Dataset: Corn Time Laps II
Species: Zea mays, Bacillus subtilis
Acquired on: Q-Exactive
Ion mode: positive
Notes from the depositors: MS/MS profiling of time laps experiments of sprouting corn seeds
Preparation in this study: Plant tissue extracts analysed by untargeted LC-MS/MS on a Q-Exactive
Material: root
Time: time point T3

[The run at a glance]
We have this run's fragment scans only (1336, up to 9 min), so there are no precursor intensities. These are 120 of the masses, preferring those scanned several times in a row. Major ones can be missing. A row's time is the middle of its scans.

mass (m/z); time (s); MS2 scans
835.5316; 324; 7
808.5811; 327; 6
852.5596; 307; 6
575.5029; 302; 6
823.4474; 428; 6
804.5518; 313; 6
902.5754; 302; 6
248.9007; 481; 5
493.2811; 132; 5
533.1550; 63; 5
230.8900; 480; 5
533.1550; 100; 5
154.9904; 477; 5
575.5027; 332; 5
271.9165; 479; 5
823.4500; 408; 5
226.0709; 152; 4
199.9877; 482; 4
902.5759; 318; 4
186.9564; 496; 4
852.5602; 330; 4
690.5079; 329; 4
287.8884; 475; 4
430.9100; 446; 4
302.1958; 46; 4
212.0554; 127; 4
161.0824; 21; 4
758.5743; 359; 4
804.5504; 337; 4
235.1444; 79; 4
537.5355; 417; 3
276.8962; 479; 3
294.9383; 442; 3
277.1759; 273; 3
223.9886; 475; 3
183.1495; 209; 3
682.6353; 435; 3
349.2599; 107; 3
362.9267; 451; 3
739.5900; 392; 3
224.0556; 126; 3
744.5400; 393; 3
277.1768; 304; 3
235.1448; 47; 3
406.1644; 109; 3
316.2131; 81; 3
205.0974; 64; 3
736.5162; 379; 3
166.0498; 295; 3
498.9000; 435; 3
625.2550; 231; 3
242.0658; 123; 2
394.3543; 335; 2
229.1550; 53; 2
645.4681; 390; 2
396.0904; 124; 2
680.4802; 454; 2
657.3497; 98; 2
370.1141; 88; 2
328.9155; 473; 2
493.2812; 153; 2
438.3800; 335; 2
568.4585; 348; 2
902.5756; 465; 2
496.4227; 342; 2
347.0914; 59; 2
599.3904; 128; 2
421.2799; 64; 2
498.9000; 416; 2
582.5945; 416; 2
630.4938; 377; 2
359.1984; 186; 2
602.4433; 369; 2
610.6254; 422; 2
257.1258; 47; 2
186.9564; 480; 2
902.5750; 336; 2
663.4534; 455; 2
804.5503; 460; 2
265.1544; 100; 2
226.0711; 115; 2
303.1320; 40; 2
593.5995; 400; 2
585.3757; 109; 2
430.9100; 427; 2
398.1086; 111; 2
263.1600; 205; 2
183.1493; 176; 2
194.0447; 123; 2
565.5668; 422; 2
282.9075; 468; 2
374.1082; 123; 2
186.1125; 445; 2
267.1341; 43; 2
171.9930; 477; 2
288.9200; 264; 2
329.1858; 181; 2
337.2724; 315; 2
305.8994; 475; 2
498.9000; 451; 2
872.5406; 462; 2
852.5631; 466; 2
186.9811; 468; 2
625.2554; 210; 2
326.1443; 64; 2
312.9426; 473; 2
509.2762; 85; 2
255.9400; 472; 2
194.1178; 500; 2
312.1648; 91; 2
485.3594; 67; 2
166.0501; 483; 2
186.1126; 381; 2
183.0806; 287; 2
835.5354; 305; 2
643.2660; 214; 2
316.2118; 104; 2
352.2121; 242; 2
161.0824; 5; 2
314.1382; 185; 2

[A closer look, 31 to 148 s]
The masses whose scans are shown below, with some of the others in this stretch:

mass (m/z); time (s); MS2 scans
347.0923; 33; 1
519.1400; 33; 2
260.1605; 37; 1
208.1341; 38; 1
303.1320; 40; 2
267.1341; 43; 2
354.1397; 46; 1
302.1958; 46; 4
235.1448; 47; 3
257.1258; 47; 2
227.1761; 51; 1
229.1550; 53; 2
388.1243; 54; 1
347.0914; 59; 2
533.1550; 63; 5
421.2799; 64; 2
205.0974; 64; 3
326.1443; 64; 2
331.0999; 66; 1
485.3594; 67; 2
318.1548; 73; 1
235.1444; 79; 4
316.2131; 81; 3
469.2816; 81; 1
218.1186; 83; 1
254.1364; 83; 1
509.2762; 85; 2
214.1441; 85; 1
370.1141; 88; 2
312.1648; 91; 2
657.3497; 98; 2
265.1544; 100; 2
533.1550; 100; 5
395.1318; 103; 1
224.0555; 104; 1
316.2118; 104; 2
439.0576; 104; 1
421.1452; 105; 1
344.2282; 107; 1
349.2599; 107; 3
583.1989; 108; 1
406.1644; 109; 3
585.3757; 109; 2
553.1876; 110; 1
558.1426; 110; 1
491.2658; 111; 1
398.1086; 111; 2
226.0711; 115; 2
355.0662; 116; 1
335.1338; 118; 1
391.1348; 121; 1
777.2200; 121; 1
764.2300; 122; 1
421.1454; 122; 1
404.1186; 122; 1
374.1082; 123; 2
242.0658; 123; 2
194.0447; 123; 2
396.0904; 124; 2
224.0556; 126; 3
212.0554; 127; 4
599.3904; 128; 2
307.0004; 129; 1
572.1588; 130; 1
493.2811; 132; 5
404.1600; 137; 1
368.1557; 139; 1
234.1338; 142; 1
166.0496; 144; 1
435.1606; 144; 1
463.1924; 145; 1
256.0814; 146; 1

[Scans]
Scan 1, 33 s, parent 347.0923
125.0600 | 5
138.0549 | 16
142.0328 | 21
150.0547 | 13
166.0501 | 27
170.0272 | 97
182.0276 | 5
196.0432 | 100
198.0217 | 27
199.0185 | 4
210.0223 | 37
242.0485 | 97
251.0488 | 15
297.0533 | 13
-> Ion C13H19N2O7S+, likely [M+H]+ of C13H18N2O7S; structure open.
Assigned peaks:
- m/z 297.0533 C12H13N2O5S+
- m/z 251.0488 C11H11N2O3S+
- m/z 242.0485 C10H12NO4S+
- m/z 210.0223 C9H8NO3S+
- m/z 198.0217 C8H8NO3S+
- m/z 196.0432 C9H10NO2S+
- m/z 182.0276 C8H8NO2S+
- m/z 170.0272 C7H8NO2S+
- m/z 166.0501 C8H8NO3+
- m/z 150.0547 C8H8NO2+
- m/z 142.0328 C6H8NOS+
- m/z 138.0549 C7H8NO2+
- m/z 125.0600 C7H9O2+

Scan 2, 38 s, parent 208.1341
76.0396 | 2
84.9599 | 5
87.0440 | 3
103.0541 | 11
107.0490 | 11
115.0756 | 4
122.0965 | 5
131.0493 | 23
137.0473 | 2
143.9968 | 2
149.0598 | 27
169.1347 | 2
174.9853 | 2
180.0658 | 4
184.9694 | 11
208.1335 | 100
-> Composition C12H18NO2+; not identified further.
Assigned peaks:
- m/z 208.1335 C12H18NO2+ (precursor)
- m/z 149.0598 C9H9O2+ (loss of C3H9N)
- m/z 131.0493 C9H7O+
- m/z 122.0965 C8H12N+ (loss of C4H6O2)
- m/z 115.0756 C6H11O2+ (loss of C6H7N)
- m/z 107.0490 C7H7O+
- m/z 103.0541 C8H7+
- m/z 87.0440 C4H7O2+
- m/z 76.0396 C2H6NO2+

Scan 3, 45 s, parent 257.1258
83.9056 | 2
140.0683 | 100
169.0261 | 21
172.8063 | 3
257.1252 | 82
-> Likely Coumaroyl putrescin, NCCCCNC(=O)C=Cc1ccc(O)cc1 (C13H18N2O2, [M+Na]+). Class: Cinnamic acids and derivatives. Another ion of the same compound would help confirm this.
Assigned peaks:
- m/z 257.1252 C13H18N2NaO2+ (precursor)
- m/z 169.0261 C9H6NaO2+ (loss of C4H12N2)
- m/z 140.0683 C5H11NNaO2+

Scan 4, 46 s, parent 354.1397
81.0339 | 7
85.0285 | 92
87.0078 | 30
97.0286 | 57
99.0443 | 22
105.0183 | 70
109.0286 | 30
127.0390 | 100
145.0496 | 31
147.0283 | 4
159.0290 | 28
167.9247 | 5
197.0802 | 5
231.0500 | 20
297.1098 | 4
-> Ion C13H24NO10+, likely [M+NH4]+ of C13H20O10; structure open.
Assigned peaks:
- m/z 197.0802 C10H13O4+
- m/z 159.0290 C6H7O5+
- m/z 145.0496 C6H9O4+
- m/z 127.0390 C6H7O3+
- m/z 109.0286 C6H5O2+
- m/z 105.0183 C3H5O4+
- m/z 99.0443 C5H7O2+
- m/z 97.0286 C5H5O2+
- m/z 87.0078 C3H3O3+
- m/z 85.0285 C4H5O2+
- m/z 81.0339 C5H5O+

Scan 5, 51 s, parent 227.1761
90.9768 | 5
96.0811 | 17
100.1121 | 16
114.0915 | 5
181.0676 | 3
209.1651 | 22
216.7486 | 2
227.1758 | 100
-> Composition C12H23N2O2+; not identified further.
Assigned peaks:
- m/z 227.1758 C12H23N2O2+ (precursor)
- m/z 209.1651 C12H21N2O+ (loss of H2O)
- m/z 114.0915 C6H12NO+
- m/z 100.1121 C6H14N+
- m/z 96.0811 C6H10N+

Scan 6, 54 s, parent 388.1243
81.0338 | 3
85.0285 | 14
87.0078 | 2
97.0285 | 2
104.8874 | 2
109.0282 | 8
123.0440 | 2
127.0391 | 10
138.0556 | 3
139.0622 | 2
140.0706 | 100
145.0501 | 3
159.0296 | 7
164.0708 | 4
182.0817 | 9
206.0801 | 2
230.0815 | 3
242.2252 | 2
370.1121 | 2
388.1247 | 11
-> Composition C16H22NO10+; not identified further.
Assigned peaks:
- m/z 388.1247 C16H22NO10+ (precursor)
- m/z 182.0817 C9H12NO3+
- m/z 164.0708 C9H10NO2+
- m/z 159.0296 C6H7O5+
- m/z 140.0706 C7H10NO2+
- m/z 127.0391 C6H7O3+
- m/z 109.0282 C6H5O2+
- m/z 85.0285 C4H5O2+

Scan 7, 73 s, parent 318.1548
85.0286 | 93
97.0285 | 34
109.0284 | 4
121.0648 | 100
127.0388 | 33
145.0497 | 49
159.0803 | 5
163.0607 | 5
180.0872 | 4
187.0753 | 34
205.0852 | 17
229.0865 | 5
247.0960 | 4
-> Putatively Salidroside (C14H20O7, [M+NH4]+): OCC1OC(OCCc2ccc(O)cc2)C(O)C(O)C1O Ambiguous: 2-[4-(2-hydroxyethyl)phenoxy]-6-(hydroxymethyl)oxane-3,4,5-triol (OCCc1ccc(OC2OC(CO)C(O)C(O)C2O)cc1) fits too. (Organooxygen compounds).
Assigned peaks:
- m/z 229.0865 C14H13O3+
- m/z 205.0852 C12H13O3+
- m/z 187.0753 C12H11O2+
- m/z 159.0803 C11H11O+
- m/z 145.0497 C6H9O4+
- m/z 127.0388 C6H7O3+
- m/z 121.0648 C8H9O+
- m/z 109.0284 C6H5O2+
- m/z 97.0285 C5H5O2+
- m/z 85.0286 C4H5O2+

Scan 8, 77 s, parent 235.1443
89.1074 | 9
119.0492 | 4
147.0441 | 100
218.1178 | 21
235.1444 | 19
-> Formula C13H18N2O2, ion [M+H]+. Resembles Coumaroyl putrescin (NCCCCNC(=O)C=Cc1ccc(O)cc1) but not peak for peak; possibly an isomer. (Phenylpropanoids and polyketides / Cinnamic acids and derivatives).
Assigned peaks:
- m/z 235.1444 C13H19N2O2+ (precursor)
- m/z 218.1178 C13H16NO2+ (loss of NH3)
- m/z 147.0441 C9H7O2+ (loss of C4H12N2)
- m/z 119.0492 C8H7O+
- m/z 89.1074 C4H13N2+

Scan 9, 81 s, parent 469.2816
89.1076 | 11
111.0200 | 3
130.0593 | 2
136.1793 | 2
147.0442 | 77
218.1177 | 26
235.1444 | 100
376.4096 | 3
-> Comes out with scan 8, and together they fit one molecule, C13H18N2O2, as [M+H]+ there and [2M+H]+ here. So this ion is probably C26H37N4O4+.
Assigned peaks:
- m/z 235.1444 C13H19N2O2+
- m/z 218.1177 C13H16NO2+
- m/z 147.0442 C9H7O2+
- m/z 89.1076 C4H13N2+

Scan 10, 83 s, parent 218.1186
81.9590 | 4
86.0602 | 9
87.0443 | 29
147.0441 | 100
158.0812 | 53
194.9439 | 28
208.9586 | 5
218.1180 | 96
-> Comes out with scan 8, and together they fit one molecule, C13H18N2O2, as [M+H]+ there and [M+H-NH3]+ here. From this scan alone: Low-mass fragments fit 87.0443 C4H7O2+, 86.0602 C4H8NO+.

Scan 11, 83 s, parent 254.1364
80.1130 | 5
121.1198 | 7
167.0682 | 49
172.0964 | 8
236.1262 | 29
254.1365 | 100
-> Composition C11H21NNaO4+; not identified further.
Assigned peaks:
- m/z 254.1365 C11H21NNaO4+ (precursor)
- m/z 236.1262 C11H19NNaO3+ (loss of H2O)
- m/z 172.0964 C8H14NO3+ (loss of C3H7NaO)
- m/z 167.0682 C7H12NaO3+ (loss of C4H9NO)

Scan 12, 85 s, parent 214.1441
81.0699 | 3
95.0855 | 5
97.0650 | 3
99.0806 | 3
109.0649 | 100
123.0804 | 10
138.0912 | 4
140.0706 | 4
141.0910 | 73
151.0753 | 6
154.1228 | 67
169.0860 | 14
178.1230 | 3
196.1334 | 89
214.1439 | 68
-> Ion C11H20NO3+, likely [M+H]+ of C11H19NO3; structure open.
Assigned peaks:
- m/z 214.1439 C11H20NO3+ (precursor)
- m/z 196.1334 C11H18NO2+ (loss of H2O)
- m/z 169.0860 C9H13O3+ (loss of C2H7N)
- m/z 154.1228 C9H16NO+ (loss of C2H4O2)
- m/z 151.0753 C9H11O2+
- m/z 141.0910 C8H13O2+ (loss of C3H7NO)
- m/z 123.0804 C8H11O+ (loss of C3H9NO2)
- m/z 109.0649 C7H9O+
- m/z 95.0855 C7H11+

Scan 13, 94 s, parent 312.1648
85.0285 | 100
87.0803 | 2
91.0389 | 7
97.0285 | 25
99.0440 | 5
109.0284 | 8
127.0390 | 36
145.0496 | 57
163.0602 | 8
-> Ion C12H26NO8+, likely [M+NH4]+ of C12H22O8; structure open.
Assigned peaks:
- m/z 163.0602 C6H11O5+
- m/z 145.0496 C6H9O4+
- m/z 127.0390 C6H7O3+
- m/z 109.0284 C6H5O2+
- m/z 99.0440 C5H7O2+
- m/z 97.0285 C5H5O2+
- m/z 91.0389 C3H7O3+
- m/z 85.0285 C4H5O2+

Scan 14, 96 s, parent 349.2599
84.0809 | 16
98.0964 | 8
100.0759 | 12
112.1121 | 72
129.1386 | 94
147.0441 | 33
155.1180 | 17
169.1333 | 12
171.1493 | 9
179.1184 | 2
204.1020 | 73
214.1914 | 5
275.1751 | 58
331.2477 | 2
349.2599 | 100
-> Ion formula probably C19H33N4O2+.
Assigned peaks:
- m/z 349.2599 C19H33N4O2+ (precursor)
- m/z 275.1751 C16H23N2O2+ (loss of C3H10N2)
- m/z 214.1914 C11H24N3O+
- m/z 204.1020 C12H14NO2+
- m/z 171.1493 C9H19N2O+
- m/z 169.1333 C9H17N2O+
- m/z 155.1180 C8H15N2O+
- m/z 147.0441 C9H7O2+
- m/z 129.1386 C7H17N2+
- m/z 112.1121 C7H14N+
- m/z 100.0759 C5H10NO+
- m/z 98.0964 C6H12N+
- m/z 84.0809 C5H10N+

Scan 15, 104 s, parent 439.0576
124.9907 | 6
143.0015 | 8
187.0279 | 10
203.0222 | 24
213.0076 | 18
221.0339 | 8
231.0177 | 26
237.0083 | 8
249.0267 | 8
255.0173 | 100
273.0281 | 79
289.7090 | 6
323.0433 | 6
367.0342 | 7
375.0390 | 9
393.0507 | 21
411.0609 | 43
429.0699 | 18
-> Likely metal adduct ion.

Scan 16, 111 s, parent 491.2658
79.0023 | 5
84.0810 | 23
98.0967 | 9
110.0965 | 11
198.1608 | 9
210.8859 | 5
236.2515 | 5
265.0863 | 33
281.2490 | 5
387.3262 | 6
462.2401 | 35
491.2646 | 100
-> Composition C28H35N4O4+; not identified further.
Possible structures for C28H34N4O4 [M+H]+ (probability):
- O=C1CC2NCCCNC=CCCN(CCCN1)C(=O)C1c3cc2ccc3OC1c1ccc(O)cc1 (in silico) 0.13
- none of these 0.87
Assigned peaks:
- m/z 491.2646 C28H35N4O4+ (precursor)
- m/z 462.2401 C27H32N3O4+ (loss of CH3N)
- m/z 265.0863 C17H13O3+
- m/z 198.1608 C10H20N3O+
- m/z 110.0965 C7H12N+
- m/z 98.0967 C6H12N+
- m/z 84.0810 C5H10N+

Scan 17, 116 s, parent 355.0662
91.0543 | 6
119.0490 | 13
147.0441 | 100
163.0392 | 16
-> Composition C15H15O10+; not identified further.
Assigned peaks:
- m/z 163.0392 C9H7O3+
- m/z 147.0441 C9H7O2+
- m/z 119.0490 C8H7O+
- m/z 91.0543 C7H7+

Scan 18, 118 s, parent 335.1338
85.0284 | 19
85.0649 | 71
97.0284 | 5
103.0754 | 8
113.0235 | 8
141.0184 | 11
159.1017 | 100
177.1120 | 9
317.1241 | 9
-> Composition C14H23O9+; not identified further.
Assigned peaks:
- m/z 317.1241 C14H21O8+ (loss of H2O)
- m/z 177.1120 C8H17O4+
- m/z 159.1017 C8H15O3+
- m/z 141.0184 C6H5O4+
- m/z 113.0235 C5H5O3+
- m/z 103.0754 C5H11O2+
- m/z 97.0284 C5H5O2+
- m/z 85.0649 C5H9O+
- m/z 85.0284 C4H5O2+

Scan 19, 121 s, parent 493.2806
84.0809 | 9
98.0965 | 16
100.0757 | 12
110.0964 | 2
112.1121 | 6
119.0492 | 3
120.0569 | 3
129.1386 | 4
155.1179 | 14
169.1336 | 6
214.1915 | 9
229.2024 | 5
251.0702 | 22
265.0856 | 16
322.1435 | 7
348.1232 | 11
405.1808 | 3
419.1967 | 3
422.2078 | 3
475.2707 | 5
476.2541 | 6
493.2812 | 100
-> Composition C28H37N4O4+; not identified further. May be an in-source fragment.
Assigned peaks:
- m/z 493.2812 C28H37N4O4+ (precursor)
- m/z 476.2541 C28H34N3O4+ (loss of NH3)
- m/z 475.2707 C28H35N4O3+ (loss of H2O)
- m/z 422.2078 C24H28N3O4+ (loss of C4H9N)
- m/z 419.1967 C25H27N2O4+ (loss of C3H10N2)
- m/z 405.1808 C24H25N2O4+ (loss of C4H12N2)
- m/z 348.1232 C21H18NO4+
- m/z 322.1435 C20H20NO3+
- m/z 265.0856 C17H13O3+
- m/z 251.0702 C16H11O3+
- m/z 229.2024 C11H25N4O+
- m/z 214.1915 C11H24N3O+
- m/z 169.1336 C9H17N2O+
- m/z 155.1179 C8H15N2O+
- m/z 129.1386 C7H17N2+
- m/z 120.0569 C8H8O+•
- m/z 119.0492 C8H7O+
- m/z 112.1121 C7H14N+
- m/z 110.0964 C7H12N+
- m/z 100.0757 C5H10NO+
- m/z 98.0965 C6H12N+
- m/z 84.0809 C5H10N+

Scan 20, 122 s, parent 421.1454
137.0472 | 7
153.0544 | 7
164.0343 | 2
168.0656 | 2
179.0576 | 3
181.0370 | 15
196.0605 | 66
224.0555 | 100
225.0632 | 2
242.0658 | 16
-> [M+NH4]+ of C16H21NO11; probably COc1ccc2c(c1OC)OC(OC1OC(CO)C(O)C(O)C1O)C(=O)N2O or a near isomer. Class: Organooxygen compounds.
Assigned peaks:
- m/z 242.0658 C10H12NO6+
- m/z 224.0555 C10H10NO5+
- m/z 196.0605 C9H10NO4+
- m/z 181.0370 C8H7NO4+•
- m/z 153.0544 C8H9O3+

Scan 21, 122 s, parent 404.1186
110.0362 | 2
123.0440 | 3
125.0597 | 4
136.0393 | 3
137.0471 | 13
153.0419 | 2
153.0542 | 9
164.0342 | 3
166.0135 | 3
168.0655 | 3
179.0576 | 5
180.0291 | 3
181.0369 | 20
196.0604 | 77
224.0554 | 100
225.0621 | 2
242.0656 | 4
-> Appears at about the same time as scan 20, and together they fit one molecule, C16H21NO11, as [M+NH4]+ there and [M+H]+ here. So this ion is probably C16H22NO11+.
Assigned peaks:
- m/z 242.0656 C10H12NO6+
- m/z 224.0554 C10H10NO5+
- m/z 196.0604 C9H10NO4+
- m/z 181.0369 C8H7NO4+•
- m/z 153.0542 C8H9O3+
- m/z 137.0471 C7H7NO2+•

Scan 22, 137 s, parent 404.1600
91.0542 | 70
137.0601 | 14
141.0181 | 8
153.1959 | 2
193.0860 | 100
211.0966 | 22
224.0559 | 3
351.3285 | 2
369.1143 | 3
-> Low-mass fragments fit 137.0601 C8H9O2+, 91.0542 C7H7+. Commonly read as 91.0542 (benzyl or tropylium), though other structures fit. Tentative formulas, best first: C23H22N3O4+ 0.08.

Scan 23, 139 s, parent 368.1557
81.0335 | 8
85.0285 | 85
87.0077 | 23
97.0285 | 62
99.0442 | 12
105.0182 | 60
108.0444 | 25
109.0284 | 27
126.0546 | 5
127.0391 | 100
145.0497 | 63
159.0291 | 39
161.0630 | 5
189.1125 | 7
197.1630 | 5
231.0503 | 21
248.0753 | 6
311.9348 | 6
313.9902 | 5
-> Composition C14H26NO10+; not identified further.
Assigned peaks:
- m/z 189.1125 C9H17O4+
- m/z 159.0291 C6H7O5+
- m/z 145.0497 C6H9O4+
- m/z 127.0391 C6H7O3+
- m/z 109.0284 C6H5O2+
- m/z 105.0182 C3H5O4+
- m/z 99.0442 C5H7O2+
- m/z 97.0285 C5H5O2+
- m/z 87.0077 C3H3O3+
- m/z 85.0285 C4H5O2+
- m/z 81.0335 C5H5O+

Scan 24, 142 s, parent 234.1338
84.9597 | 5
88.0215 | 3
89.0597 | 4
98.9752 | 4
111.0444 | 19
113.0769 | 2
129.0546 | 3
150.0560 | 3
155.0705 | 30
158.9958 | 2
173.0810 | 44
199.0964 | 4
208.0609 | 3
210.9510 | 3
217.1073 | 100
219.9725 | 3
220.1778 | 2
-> Composition C10H20NO5+; not identified further.
Assigned peaks:
- m/z 217.1073 C10H17O5+ (loss of NH3)
- m/z 199.0964 C10H15O4+ (loss of H2O + NH3)
- m/z 173.0810 C8H13O4+ (loss of C2H7NO)
- m/z 155.0705 C8H11O3+
- m/z 111.0444 C6H7O2+
- m/z 89.0597 C4H9O2+

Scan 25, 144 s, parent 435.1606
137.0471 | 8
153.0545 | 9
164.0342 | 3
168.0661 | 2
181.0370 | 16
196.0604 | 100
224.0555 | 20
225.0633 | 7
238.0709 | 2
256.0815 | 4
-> Ion C17H27N2O11+, likely [M+NH4]+ of C17H23NO11; structure open.
Possible structures for C17H23NO11 [M+NH4]+ (probability):
- HDM2BOA-glucoside, COc1ccc2c(c1OC)OC(OC1OC(CO)C(O)C(O)C1O)C(=O)N2OC 0.48
- none of these 0.52
Assigned peaks:
- m/z 224.0555 C10H10NO5+
- m/z 196.0604 C9H10NO4+
- m/z 181.0370 C8H7NO4+•
- m/z 153.0545 C8H9O3+

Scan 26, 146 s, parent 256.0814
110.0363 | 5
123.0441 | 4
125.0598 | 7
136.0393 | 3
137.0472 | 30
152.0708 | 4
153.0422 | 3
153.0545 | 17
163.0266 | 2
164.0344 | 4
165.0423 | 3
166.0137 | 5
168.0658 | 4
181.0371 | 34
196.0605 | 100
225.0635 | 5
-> Composition C11H14NO6+; not identified further.
Assigned peaks:
- m/z 196.0605 C9H10NO4+ (loss of C2H4O2)
- m/z 181.0371 C8H7NO4+•
- m/z 168.0658 C8H10NO3+ (loss of C3H4O3)
- m/z 166.0137 C7H4NO4+ (loss of C4H10O2)
- m/z 153.0545 C8H9O3+
- m/z 152.0708 C8H10NO2+
- m/z 137.0472 C7H7NO2+•
- m/z 125.0598 C7H9O2+
- m/z 123.0441 C7H7O2+

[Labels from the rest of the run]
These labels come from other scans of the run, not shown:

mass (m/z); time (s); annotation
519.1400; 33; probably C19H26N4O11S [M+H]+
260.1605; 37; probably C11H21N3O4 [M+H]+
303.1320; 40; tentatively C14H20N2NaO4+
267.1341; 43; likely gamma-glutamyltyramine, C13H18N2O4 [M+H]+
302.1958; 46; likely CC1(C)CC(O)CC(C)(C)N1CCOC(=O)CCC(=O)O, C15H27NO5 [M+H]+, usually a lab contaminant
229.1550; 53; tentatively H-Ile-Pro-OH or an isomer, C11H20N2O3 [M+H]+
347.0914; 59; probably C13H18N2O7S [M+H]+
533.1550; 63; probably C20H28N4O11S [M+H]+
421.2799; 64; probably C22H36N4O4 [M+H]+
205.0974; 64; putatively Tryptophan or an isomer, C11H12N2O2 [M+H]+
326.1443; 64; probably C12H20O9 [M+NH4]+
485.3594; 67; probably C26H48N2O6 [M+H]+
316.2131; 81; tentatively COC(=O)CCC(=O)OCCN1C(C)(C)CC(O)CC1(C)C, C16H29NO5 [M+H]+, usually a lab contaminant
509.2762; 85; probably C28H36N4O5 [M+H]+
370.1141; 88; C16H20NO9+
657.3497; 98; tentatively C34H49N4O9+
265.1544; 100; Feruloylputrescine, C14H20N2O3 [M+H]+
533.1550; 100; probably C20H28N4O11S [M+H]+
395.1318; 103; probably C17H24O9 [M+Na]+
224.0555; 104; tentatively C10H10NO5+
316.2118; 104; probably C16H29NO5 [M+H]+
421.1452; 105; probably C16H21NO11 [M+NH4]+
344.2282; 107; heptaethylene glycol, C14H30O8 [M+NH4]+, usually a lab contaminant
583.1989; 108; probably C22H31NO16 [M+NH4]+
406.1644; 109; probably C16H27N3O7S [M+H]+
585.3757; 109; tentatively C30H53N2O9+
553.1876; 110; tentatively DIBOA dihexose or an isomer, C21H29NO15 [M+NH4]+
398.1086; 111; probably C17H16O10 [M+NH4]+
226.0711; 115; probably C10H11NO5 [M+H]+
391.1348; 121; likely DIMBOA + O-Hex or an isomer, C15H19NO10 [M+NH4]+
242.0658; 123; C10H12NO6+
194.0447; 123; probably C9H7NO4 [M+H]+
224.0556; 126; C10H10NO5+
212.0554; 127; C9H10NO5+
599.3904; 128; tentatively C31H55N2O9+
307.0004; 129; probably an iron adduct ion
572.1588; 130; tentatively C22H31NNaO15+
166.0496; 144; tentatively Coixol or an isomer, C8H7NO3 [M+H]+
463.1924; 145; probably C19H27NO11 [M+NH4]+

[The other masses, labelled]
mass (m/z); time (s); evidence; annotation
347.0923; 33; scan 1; probably C13H18N2O7S [M+H]+
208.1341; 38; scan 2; C12H18NO2+
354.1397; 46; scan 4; probably C13H20O10 [M+NH4]+
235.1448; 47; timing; probably [M+H]+ of the molecule that gives 257.1258 (likely Coumaroyl putrescin)
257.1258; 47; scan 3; likely Coumaroyl putrescin, C13H18N2O2 [M+Na]+
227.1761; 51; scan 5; C12H23N2O2+
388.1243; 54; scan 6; C16H22NO10+
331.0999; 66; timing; probably [M+Na]+ of the molecule that gives 326.1443 (C12H20O9)
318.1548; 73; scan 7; putatively Salidroside or an isomer, C14H20O7 [M+NH4]+
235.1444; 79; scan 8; tentatively Coumaroyl putrescin or an isomer, C13H18N2O2 [M+H]+
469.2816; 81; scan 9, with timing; probably [2M+H]+ of the molecule that gives 235.1444 (tentatively Coumaroyl putrescin or an isomer)
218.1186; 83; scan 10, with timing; probably [M+H-NH3]+ of the molecule that gives 235.1444 (tentatively Coumaroyl putrescin or an isomer)
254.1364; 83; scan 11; C11H21NNaO4+
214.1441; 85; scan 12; probably C11H19NO3 [M+H]+
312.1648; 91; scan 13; probably C12H22O8 [M+NH4]+
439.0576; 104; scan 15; probably a metal adduct ion
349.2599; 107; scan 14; tentatively C19H33N4O2+
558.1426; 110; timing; probably [M+Na]+ of the molecule that gives 553.1876 (tentatively DIBOA dihexose or an isomer)
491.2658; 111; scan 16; C28H35N4O4+
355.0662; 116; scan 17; C15H15O10+
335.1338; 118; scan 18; C14H23O9+
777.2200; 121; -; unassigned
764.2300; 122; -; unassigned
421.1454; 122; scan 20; likely COc1ccc2c(c1OC)OC(OC1OC(CO)C(O)C(O)C1O)C(=O)N2O or an isomer, C16H21NO11 [M+NH4]+
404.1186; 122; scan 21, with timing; probably [M+H]+ of the molecule that gives 421.1454 (C16H21NO11)
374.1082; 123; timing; probably [M+H]+ of the molecule that gives 391.1348 (likely DIMBOA + O-Hex or an isomer)
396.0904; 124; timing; probably [M+Na]+ of the molecule that gives 391.1348 (likely DIMBOA + O-Hex or an isomer)
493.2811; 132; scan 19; C28H37N4O4+
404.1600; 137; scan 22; unassigned
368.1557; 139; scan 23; C14H26NO10+
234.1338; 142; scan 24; C10H20NO5+
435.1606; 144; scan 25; probably C17H23NO11 [M+NH4]+
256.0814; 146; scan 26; C11H14NO6+

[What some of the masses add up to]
- At 47 s, 2 masses probably come from one molecule, likely Coumaroyl putrescin (C13H18N2O2): 257.1258 [M+Na]+ and 235.1448 [M+H]+.
- At 64 s, 2 masses probably come from one molecule, C12H20O9: 326.1443 [M+NH4]+ and 331.0999 [M+Na]+.
- At 79 s, 3 masses probably come from one molecule, tentatively Coumaroyl putrescin or an isomer (C13H18N2O2): 235.1444 [M+H]+, 469.2816 [2M+H]+ and 218.1186 [M+H-NH3]+.
- At 110 s, 2 masses probably come from one molecule, tentatively DIBOA dihexose or an isomer (C21H29NO15): 553.1876 [M+NH4]+ and 558.1426 [M+Na]+.
- At 121 s, 3 masses probably come from one molecule, likely DIMBOA + O-Hex or an isomer (C15H19NO10): 391.1348 [M+NH4]+, 374.1082 [M+H]+ and 396.0904 [M+Na]+.
- At 122 s, 2 masses probably come from one molecule, likely COc1ccc2c(c1OC)OC(OC1OC(CO)C(O)C(O)C1O)C(=O)N2O or an isomer (C16H21NO11): 421.1454 [M+NH4]+ and 404.1186 [M+H]+.